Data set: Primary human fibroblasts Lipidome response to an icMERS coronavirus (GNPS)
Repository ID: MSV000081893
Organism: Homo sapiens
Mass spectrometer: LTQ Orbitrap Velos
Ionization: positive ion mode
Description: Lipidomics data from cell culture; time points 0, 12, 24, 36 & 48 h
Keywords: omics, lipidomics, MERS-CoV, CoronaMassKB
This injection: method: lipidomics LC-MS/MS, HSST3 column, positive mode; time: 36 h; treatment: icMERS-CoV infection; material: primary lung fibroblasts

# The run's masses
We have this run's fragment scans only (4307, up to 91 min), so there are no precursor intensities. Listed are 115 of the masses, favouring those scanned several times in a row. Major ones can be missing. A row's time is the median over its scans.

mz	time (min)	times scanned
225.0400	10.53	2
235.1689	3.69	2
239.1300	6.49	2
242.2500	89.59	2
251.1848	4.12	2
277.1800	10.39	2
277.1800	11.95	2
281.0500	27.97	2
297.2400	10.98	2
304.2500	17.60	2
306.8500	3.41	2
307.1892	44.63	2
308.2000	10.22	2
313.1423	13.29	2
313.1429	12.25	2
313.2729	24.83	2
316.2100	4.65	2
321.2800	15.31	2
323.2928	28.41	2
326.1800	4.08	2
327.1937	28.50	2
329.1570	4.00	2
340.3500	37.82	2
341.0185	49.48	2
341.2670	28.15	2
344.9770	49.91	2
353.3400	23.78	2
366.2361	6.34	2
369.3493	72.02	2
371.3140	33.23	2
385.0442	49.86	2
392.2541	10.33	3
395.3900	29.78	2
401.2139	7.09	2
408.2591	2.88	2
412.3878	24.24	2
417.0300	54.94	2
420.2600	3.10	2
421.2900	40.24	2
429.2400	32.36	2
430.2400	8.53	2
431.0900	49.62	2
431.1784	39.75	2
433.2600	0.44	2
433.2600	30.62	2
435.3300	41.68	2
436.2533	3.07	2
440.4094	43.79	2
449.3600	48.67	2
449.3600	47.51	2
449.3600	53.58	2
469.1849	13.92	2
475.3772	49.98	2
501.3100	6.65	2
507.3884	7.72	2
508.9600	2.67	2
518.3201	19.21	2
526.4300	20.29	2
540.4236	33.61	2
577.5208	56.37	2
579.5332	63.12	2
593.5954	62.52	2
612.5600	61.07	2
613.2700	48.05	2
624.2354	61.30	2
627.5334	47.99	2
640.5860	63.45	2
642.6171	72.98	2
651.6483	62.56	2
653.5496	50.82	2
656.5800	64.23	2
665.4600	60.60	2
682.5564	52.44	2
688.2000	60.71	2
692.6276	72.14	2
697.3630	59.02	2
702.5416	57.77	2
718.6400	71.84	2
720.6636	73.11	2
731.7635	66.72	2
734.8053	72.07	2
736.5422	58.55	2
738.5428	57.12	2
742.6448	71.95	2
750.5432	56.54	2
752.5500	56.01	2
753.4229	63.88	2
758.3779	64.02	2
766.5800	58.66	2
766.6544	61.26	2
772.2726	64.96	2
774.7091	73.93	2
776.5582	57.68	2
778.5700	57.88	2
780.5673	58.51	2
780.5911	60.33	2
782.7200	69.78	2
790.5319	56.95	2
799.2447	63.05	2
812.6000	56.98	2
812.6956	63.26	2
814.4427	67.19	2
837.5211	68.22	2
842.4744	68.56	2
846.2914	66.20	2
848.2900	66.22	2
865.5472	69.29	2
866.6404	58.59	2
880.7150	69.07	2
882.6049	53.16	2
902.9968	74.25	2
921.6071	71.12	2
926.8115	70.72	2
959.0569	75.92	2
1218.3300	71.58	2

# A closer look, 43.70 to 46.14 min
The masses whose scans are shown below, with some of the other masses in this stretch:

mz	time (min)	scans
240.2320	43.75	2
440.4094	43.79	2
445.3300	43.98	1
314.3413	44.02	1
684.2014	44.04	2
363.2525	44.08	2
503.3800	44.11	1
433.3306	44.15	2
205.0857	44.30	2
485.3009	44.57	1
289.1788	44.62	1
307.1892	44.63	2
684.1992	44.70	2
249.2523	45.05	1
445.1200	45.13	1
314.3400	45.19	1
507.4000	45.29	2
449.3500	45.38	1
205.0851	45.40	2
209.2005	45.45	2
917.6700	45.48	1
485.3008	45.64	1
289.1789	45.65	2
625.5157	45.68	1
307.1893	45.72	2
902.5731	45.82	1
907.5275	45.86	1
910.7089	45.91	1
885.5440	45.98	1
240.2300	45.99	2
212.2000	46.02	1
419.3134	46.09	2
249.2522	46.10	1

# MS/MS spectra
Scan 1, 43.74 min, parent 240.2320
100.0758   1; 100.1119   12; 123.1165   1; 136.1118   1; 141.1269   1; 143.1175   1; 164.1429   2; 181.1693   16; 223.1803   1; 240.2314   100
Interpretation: Peaks explained: 141.1269 C9H17O+, 100.1119 C6H14N+. Tentative composition C15H30NO+.

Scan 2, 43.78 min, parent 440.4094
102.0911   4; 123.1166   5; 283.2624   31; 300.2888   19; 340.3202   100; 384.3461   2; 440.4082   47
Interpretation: Fragments: 340.3202 C21H42NO2+, 283.2624 C18H35O2+. C27H54NO3+; most likely C27H53NO3 as [M+H]+. No structure assigned.
Candidates for C27H53NO3 [M+H]+, with the chance of each:
  CCCCCCCCCCCCCCCC(=O)OCCN1C(C)(C)CC(O)CC1(C)C (in silico) (0.20)
  other (0.80)

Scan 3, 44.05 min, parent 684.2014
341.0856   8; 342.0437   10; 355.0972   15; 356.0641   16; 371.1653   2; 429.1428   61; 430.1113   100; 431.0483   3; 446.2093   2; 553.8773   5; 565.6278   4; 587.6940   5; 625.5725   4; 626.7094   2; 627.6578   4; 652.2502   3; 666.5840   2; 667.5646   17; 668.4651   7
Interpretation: Reads as siloxane background ion. This scan alone may not settle the call.

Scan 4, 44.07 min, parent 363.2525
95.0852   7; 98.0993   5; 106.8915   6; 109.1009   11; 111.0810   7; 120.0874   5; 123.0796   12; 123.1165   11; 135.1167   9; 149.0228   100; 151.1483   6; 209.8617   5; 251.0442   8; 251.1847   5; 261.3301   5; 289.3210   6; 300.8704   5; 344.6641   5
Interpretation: Assigned product ions: 149.0228 C8H5O3+, 123.1165 C9H15+, 123.0796 C8H11O+, 109.1009 C8H13+. [M+H]+ of C22H34O4; a weak lead is Diheptyl phthalate, CCCCCCCOC(=O)c1ccccc1C(=O)OCCCCCCC or something close to it.

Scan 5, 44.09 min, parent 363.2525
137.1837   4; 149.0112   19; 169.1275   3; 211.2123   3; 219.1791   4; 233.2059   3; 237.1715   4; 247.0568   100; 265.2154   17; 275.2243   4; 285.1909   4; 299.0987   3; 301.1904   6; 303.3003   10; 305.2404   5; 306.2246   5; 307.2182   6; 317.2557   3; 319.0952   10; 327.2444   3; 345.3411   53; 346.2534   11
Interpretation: Composition C22H35O4+; not identified further. This scan alone may not settle the call. Some main peaks are unassigned, so the spectrum may be mixed.

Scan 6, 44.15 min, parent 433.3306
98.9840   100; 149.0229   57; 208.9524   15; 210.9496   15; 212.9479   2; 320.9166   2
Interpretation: Tentative composition C27H45O4+. Some main peaks are unassigned, so the spectrum may be mixed.

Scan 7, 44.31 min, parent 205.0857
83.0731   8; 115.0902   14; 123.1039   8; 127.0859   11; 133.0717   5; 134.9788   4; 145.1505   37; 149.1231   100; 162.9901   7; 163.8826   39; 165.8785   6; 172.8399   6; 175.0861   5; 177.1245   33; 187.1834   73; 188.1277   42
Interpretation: Composition C12H13O3+; not identified further. This scan alone may not settle the call. Some main peaks are unassigned, so the spectrum may be mixed.

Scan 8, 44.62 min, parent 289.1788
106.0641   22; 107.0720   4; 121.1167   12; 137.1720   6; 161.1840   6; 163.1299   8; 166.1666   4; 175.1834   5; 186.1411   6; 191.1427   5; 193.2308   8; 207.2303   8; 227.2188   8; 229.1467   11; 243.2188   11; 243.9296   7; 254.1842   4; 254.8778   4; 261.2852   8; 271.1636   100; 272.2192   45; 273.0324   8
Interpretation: Composition C18H25O3+; not identified further. This ion alone may not settle the call. Some main peaks are unassigned, so the spectrum may be mixed.

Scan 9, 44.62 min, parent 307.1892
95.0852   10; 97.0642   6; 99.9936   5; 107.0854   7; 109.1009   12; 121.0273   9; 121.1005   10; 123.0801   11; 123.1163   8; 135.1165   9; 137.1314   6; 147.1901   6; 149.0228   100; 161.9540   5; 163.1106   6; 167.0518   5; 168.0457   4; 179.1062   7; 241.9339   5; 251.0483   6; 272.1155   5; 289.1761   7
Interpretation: Assigned ions: 149.0228 C8H5O3+, 109.1009 C8H13+. C18H27O4+; most likely C18H26O4 as [M+H]+. No structure assigned.
Candidates for C18H26O4 [M+H]+, with the chance of each:
  Dipentyl phthalate, CCCCCOC(=O)c1ccccc1C(=O)OCCCCC (0.26)
  other (0.74)

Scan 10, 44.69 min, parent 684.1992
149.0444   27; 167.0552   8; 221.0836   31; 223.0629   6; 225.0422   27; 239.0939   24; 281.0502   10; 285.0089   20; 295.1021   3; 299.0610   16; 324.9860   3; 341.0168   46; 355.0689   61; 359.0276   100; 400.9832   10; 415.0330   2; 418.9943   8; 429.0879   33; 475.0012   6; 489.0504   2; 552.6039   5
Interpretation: Reads as siloxane background ion.

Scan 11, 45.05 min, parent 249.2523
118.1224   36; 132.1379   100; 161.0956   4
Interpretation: Low-mass fragments fit 132.1379 C7H18NO+, 118.1224 C6H16NO+.

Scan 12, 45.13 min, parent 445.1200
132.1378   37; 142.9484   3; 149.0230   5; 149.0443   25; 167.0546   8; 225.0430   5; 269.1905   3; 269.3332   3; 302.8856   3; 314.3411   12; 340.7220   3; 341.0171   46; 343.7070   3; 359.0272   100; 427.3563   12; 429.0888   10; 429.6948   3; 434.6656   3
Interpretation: Reads as siloxane background ion.

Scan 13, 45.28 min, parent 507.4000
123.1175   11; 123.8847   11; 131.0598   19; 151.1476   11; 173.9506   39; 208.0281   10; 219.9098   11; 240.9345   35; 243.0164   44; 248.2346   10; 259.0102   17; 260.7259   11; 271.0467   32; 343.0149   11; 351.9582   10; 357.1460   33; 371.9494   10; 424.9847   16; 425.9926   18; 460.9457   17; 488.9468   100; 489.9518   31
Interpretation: Low-mass fragments fit 151.1476 C11H19+, 123.1175 C9H15+.

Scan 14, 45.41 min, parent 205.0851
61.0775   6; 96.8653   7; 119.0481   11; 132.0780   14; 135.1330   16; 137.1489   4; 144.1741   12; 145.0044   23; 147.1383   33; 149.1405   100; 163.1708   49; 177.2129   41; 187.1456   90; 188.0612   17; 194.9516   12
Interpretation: Composition C12H13O3+; not identified further. This scan alone may not settle the call. Some main peaks are unassigned, so the spectrum may be mixed.

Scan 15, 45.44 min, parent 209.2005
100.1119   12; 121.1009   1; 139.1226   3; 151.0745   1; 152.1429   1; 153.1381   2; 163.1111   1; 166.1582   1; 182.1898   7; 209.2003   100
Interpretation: Losses from the precursor: HCN to 182.1898, C4H8 to 153.1381. Fragment formulas: 182.1898 C12H24N+, 100.1119 C6H14N+. C13H25N2+; most likely C13H24N2 as [M+H]+. No structure assigned.

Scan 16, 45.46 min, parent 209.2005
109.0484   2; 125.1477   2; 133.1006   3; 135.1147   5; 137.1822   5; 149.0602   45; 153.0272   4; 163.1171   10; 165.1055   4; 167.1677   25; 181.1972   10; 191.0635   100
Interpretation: Composition C13H25N2+; not identified further. This scan alone may not settle the call. Some main peaks are unassigned, so the spectrum may be mixed.

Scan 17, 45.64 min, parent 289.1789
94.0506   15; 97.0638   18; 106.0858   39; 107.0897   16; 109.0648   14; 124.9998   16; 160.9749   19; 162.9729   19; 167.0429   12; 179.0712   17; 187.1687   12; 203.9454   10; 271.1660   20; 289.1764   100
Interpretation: Tentative composition C18H25O3+. This scan alone may not settle the call.

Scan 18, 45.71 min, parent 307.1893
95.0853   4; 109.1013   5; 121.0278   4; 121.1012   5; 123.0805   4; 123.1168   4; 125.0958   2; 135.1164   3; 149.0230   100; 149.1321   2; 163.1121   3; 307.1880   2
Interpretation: Tentative composition C18H27O4+. This ion alone may not settle the call.

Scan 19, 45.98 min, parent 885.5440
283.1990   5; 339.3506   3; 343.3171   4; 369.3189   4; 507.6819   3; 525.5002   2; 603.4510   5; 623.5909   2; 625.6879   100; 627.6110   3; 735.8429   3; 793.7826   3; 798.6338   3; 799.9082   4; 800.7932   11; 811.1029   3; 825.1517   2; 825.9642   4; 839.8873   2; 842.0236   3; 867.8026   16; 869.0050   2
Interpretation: Tentative composition C47H82O13P+. This scan alone may not settle the call. Some main peaks are unassigned, so the spectrum may be mixed.

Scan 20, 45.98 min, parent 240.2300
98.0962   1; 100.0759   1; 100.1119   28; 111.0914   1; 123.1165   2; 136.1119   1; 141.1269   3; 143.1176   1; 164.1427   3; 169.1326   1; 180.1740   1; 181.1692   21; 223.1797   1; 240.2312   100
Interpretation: Peaks explained: 141.1269 C9H17O+, 100.1119 C6H14N+. Tentative composition C15H30NO+.

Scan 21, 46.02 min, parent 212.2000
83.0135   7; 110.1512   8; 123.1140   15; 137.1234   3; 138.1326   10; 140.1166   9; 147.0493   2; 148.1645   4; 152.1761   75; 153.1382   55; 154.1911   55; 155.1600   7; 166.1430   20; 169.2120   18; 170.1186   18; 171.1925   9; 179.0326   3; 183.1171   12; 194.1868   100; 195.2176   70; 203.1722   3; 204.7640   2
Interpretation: Low-mass fragments fit 153.1382 C9H17N2+.

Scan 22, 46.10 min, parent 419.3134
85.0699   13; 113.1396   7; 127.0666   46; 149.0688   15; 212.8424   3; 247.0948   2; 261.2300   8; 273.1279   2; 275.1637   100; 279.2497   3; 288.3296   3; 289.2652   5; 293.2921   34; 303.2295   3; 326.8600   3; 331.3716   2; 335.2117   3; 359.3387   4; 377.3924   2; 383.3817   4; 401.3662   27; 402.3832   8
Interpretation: Tentative composition C26H43O4+. This scan alone may not settle the call. Some main peaks are unassigned, so the spectrum may be mixed.

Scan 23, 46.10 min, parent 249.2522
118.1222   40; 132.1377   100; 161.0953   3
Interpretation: Low-mass fragments fit 132.1377 C7H18NO+, 118.1222 C6H16NO+.

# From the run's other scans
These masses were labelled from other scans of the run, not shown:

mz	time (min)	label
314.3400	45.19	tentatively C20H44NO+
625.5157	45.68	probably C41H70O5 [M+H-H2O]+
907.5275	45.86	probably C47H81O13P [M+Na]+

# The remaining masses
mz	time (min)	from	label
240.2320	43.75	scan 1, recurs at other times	tentatively C15H30NO+ (perhaps background, or a peak's tail)
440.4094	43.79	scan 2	probably C27H53NO3 [M+H]+
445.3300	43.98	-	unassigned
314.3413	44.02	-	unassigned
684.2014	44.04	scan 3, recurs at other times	probably a siloxane background ion (perhaps background, or a peak's tail)
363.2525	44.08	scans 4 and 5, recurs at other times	tentatively Diheptyl phthalate or an isomer, C22H34O4 [M+H]+, usually a lab contaminant (perhaps background, or a peak's tail)
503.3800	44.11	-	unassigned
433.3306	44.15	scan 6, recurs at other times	tentatively C27H45O4+ (the spectrum may be mixed) (perhaps background, or a peak's tail)
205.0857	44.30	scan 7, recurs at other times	probably C12H13O3+ (the spectrum may be mixed) (perhaps background, or a peak's tail)
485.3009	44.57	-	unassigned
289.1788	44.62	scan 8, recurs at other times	probably C18H25O3+ (the spectrum may be mixed) (perhaps background, or a peak's tail)
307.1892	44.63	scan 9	probably C18H26O4 [M+H]+
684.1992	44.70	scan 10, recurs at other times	probably a siloxane background ion (perhaps background, or a peak's tail)
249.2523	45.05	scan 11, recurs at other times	unassigned (perhaps background, or a peak's tail)
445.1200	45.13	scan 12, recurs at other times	probably a siloxane background ion (perhaps background, or a peak's tail)
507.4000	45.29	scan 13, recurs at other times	unassigned (perhaps background, or a peak's tail)
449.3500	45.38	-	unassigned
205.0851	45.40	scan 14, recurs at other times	probably C12H13O3+ (the spectrum may be mixed) (perhaps background, or a peak's tail)
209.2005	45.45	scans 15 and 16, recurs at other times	probably C13H24N2 [M+H]+ (perhaps background, or a peak's tail)
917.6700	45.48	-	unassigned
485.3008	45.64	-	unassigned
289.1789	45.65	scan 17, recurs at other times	tentatively C18H25O3+ (perhaps background, or a peak's tail)
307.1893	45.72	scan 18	tentatively C18H27O4+
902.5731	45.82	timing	probably [M+NH4]+ of the molecule that gives 907.5275 (C47H81O13P)
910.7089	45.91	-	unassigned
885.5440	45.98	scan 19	tentatively C47H82O13P+ (the spectrum may be mixed)
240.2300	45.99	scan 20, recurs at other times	tentatively C15H30NO+ (perhaps background, or a peak's tail)
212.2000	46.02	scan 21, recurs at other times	unassigned (perhaps background, or a peak's tail)
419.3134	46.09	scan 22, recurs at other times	tentatively C26H43O4+ (the spectrum may be mixed) (perhaps background, or a peak's tail)
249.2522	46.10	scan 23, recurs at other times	unassigned (perhaps background, or a peak's tail)

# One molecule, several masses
- At 45.86 min, 2 masses probably come from one molecule, C47H81O13P: 907.5275 [M+Na]+ and 902.5731 [M+NH4]+.